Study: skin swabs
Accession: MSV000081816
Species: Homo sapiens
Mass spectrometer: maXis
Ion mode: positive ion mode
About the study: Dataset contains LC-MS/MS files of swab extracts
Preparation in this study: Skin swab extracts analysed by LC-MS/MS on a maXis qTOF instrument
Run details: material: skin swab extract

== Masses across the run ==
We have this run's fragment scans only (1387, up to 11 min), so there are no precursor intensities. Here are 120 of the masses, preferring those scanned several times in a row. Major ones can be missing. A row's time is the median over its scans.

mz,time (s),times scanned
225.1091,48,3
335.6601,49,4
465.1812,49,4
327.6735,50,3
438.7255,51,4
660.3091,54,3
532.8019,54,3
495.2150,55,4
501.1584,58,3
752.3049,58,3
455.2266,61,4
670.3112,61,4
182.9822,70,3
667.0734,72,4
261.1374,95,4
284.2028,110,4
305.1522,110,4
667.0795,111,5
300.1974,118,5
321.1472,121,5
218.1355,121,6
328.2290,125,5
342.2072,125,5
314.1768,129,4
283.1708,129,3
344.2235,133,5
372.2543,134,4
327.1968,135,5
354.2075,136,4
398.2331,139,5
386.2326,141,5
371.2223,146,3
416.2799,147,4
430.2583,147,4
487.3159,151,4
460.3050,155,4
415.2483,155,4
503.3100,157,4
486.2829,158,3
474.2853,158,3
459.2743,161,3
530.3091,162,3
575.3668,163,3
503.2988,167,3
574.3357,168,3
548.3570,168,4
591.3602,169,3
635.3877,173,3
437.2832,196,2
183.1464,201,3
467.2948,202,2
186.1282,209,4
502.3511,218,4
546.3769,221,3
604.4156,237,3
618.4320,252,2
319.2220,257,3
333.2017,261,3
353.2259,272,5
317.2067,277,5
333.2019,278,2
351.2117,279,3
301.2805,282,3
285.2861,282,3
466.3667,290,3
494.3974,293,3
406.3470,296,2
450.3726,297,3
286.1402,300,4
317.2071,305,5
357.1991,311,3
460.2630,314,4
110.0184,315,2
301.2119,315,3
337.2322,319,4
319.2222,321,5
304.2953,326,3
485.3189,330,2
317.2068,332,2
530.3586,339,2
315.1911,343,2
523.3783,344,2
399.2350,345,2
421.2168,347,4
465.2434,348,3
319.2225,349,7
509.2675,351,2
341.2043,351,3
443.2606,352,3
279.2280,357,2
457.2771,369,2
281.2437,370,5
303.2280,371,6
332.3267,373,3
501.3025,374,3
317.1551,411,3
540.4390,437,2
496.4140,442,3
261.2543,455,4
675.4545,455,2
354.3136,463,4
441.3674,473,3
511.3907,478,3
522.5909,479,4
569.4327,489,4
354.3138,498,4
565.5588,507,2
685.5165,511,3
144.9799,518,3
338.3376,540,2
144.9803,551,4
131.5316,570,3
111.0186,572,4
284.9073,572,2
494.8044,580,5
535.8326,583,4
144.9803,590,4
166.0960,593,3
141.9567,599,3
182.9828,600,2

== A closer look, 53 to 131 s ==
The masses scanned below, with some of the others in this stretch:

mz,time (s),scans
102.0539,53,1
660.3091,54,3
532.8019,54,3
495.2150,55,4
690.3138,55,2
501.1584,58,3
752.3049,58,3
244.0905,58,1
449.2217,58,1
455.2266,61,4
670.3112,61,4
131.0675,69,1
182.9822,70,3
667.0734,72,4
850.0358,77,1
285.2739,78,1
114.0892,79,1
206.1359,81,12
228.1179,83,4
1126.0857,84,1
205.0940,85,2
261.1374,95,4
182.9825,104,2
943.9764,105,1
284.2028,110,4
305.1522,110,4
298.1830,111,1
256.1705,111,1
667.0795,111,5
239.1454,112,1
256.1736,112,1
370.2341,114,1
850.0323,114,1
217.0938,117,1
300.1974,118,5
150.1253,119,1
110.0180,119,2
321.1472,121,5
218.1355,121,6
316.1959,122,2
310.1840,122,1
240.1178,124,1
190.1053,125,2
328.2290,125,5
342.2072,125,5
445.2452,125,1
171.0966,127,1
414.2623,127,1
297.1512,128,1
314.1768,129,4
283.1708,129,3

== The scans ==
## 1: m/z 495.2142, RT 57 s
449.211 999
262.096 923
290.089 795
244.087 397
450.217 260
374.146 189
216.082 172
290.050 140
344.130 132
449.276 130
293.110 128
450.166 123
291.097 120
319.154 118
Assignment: Precursor loses CH2O2 to 449.211. Formula candidates: C27H31N2O7+, score 0.21; C24H35N2O7S+, score 0.13.

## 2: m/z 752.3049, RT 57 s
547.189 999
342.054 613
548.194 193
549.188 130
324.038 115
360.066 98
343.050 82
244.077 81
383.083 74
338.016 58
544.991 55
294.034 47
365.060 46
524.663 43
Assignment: Formula candidates: C43H46NO11+, score 0.27.

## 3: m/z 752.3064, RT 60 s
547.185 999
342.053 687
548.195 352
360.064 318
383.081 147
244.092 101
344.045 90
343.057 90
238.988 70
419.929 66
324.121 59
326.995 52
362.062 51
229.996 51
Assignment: Formula candidates: C43H46NO11+, score 0.13.

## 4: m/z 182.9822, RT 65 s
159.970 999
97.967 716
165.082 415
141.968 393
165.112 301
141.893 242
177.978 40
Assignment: Likely inorganic or metal-containing ion. This scan alone may not settle the call. (p = 0.76)

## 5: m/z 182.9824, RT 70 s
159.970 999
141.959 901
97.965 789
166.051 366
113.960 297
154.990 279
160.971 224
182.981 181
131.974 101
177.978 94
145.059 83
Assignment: Likely inorganic or metal-containing ion. (p = 0.80)

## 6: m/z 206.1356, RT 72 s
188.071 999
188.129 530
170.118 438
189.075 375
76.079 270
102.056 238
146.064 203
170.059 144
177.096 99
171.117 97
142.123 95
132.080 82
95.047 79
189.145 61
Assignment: Best ion formula, uncertain: C9H20NO4+.

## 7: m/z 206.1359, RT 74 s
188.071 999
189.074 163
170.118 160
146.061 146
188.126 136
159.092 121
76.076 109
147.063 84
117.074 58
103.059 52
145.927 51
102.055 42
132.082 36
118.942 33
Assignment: Best ion formula, uncertain: C9H20NO4+.

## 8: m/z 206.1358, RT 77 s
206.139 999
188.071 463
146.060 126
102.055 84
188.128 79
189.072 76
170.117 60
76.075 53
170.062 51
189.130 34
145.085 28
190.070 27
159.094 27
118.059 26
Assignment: Ion formula C9H20NO4+; adduct and structure open. This scan alone may not settle the call.

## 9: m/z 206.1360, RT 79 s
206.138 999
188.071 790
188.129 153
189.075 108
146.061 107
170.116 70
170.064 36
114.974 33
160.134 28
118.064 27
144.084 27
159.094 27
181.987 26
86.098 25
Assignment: Best ion formula, uncertain: C9H20NO4+.

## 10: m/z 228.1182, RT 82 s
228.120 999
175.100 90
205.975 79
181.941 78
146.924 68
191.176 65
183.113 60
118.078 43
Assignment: Best ion formula, uncertain: C9H19NNaO4+. Another ion of the same compound would help confirm this.

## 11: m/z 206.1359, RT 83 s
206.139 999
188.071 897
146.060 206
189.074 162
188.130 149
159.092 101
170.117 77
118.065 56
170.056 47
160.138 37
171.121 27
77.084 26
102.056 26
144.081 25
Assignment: Best ion formula, uncertain: C9H20NO4+. Some main peaks are unassigned, so the spectrum may be mixed.

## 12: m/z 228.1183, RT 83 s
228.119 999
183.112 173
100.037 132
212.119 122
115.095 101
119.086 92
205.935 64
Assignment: Best ion formula, uncertain: C9H19NNaO4+. Another ion of the same compound would help confirm this.

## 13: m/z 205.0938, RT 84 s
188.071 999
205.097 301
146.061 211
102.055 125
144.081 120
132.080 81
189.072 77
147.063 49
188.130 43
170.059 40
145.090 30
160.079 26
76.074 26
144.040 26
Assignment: Best ion formula, uncertain: C6H13N4O4+. Possibly formed in the source.

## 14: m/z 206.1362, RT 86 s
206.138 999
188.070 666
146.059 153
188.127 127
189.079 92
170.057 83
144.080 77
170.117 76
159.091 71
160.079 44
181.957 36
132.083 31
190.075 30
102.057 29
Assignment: Best ion formula, uncertain: C9H20NO4+.

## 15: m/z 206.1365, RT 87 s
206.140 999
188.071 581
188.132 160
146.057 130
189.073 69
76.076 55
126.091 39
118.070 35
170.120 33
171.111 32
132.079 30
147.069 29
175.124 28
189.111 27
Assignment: Ion formula C9H20NO4+; adduct and structure open.

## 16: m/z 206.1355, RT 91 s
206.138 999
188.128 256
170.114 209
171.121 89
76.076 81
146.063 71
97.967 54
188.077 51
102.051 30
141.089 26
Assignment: Precursor loses 2 H2O to 170.114.

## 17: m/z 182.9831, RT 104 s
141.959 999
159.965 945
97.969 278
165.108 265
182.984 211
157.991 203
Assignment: Likely inorganic or metal-containing ion. This scan alone may not settle the call. (p = 0.76)

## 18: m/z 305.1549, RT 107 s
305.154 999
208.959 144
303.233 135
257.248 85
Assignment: Best ion formula, uncertain: C12H26NaO7+. Another ion of the same compound would help confirm this.

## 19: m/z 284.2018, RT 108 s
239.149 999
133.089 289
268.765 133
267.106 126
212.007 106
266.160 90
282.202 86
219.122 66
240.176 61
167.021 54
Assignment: Formula candidates: C16H30NOS+, score 0.34.

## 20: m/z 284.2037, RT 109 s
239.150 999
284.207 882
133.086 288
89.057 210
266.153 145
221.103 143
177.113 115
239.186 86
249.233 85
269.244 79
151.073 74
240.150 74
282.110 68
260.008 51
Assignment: Best ion formula, uncertain: C12H30NO6+. This scan alone may not settle the call. (p = 0.65).
Peak formulas, by exact mass: 133.086 C6H13O3+; 239.150 C10H23O6+; 284.207 C12H30NO6+ precursor
Possible structures for C12H26O6 [M+NH4]+ (probability): 3,6,9,12,15-Pentaoxaheptadecan-1-ol, CCOCCOCCOCCOCCOCCO, p=0.18; other, p=0.82

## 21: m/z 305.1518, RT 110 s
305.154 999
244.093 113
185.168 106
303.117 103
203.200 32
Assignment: Best ion formula, uncertain: C19H22NaO2+. Another ion of the same compound would help confirm this.

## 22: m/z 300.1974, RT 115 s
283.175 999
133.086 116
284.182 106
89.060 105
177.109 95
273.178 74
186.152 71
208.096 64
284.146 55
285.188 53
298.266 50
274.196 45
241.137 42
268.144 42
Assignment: Best ion formula, uncertain: C19H26NO2+. This scan alone may not settle the call.

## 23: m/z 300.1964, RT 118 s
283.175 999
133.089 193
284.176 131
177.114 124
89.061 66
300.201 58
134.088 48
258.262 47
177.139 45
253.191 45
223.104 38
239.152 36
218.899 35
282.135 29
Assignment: Best ion formula, uncertain: C19H26NO2+. Some main peaks are unassigned, so the spectrum may be mixed.

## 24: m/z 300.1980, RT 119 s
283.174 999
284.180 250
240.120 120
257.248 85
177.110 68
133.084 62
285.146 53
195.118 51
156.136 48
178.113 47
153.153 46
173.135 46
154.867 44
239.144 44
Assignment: Best ion formula, uncertain: C19H26NO2+.

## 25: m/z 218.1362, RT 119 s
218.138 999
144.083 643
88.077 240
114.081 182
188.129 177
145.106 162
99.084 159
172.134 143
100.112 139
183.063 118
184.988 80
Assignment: Best ion formula, uncertain: C10H20NO4+. This scan alone may not settle the call.

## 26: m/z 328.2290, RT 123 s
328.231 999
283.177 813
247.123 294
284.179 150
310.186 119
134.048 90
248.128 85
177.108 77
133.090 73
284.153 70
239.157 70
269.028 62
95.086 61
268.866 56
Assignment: Best ion formula, uncertain: C14H34NO7+. This scan alone may not settle the call. (p = 0.55).
Peak formulas, by exact mass: 95.086 C7H11+; 283.177 C12H27O7+; 328.231 C14H34NO7+ precursor
Possible structures for C14H30O7 [M+NH4]+ (probability): CCOCCOCCOCCOCCOCCOCCO, p=0.33; other, p=0.67

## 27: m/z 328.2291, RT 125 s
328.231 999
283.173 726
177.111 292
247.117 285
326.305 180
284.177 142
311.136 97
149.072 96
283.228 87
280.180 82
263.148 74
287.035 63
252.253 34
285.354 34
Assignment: Best ion formula, uncertain: C14H34NO7+. This scan alone may not settle the call.

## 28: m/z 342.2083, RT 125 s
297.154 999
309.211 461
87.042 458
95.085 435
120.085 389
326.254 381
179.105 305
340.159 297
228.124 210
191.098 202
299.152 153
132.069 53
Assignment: Fragments with one fitting formula: 87.042 C4H7O2+. Formula candidates: C18H32NO3S+, score 0.35.

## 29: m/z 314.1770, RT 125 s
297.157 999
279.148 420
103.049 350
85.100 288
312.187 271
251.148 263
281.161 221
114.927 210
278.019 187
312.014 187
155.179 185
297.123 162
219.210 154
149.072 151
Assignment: Best ion formula, uncertain: C19H24NO3+. This scan alone may not settle the call. Some main peaks are unassigned, so the spectrum may be mixed.

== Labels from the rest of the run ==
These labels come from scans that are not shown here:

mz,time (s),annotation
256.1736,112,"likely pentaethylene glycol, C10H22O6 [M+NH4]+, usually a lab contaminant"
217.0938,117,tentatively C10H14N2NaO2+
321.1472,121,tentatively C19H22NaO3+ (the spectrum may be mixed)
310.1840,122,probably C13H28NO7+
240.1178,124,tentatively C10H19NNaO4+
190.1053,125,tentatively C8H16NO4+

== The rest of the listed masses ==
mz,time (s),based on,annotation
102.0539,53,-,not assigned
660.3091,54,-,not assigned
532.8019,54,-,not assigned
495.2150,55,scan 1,not assigned
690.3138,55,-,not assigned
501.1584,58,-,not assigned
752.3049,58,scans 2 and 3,not assigned
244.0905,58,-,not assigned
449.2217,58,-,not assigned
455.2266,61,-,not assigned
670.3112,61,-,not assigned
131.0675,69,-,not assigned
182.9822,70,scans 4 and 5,probably an inorganic or metal-containing ion
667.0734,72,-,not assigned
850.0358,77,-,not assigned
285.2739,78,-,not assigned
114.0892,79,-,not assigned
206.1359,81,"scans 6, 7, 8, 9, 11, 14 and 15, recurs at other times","tentatively C9H20NO4+ (perhaps background, or a peak's tail)"
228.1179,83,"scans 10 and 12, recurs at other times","tentatively C9H19NNaO4+ (perhaps background, or a peak's tail)"
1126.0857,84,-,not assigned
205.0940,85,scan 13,tentatively C6H13N4O4+
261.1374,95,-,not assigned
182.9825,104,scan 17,probably an inorganic or metal-containing ion
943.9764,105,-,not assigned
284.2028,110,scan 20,"tentatively C12H30NO6+, in a PEG-type series, so probably a contaminant"
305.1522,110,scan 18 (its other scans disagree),tentatively C12H26NaO7+
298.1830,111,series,"likely an ethoxylated polymer, in a series with steps of C2H4O"
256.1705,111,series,"likely an ethoxylated polymer, in a series with steps of C2H4O"
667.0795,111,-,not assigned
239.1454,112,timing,"probably [M+H]+ of the molecule that gives 256.1736 (likely pentaethylene glycol), usually a lab contaminant"
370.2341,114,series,"likely an ethoxylated polymer, in a series with steps of C2H4O"
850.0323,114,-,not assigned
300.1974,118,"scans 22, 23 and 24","tentatively C19H26NO2+, in a PEG-type series, so probably a contaminant"
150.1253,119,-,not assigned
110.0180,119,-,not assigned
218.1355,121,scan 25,tentatively C10H20NO4+
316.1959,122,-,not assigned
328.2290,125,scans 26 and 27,"tentatively C14H34NO7+, in a PEG-type series, so probably a contaminant"
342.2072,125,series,"likely an ethoxylated polymer, in a series with steps of C2H4O"
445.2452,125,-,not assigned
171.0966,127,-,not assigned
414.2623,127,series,"likely an ethoxylated polymer, in a series with steps of C2H4O"
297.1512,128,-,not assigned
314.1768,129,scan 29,tentatively C19H24NO3+ (the spectrum may be mixed)
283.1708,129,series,"likely an ethoxylated polymer, in a series with steps of C2H4O"

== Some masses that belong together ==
- At 112 s, 2 masses probably come from one molecule, likely pentaethylene glycol (C10H22O6), usually a lab contaminant: 256.1736 [M+NH4]+ and 239.1454 [M+H]+.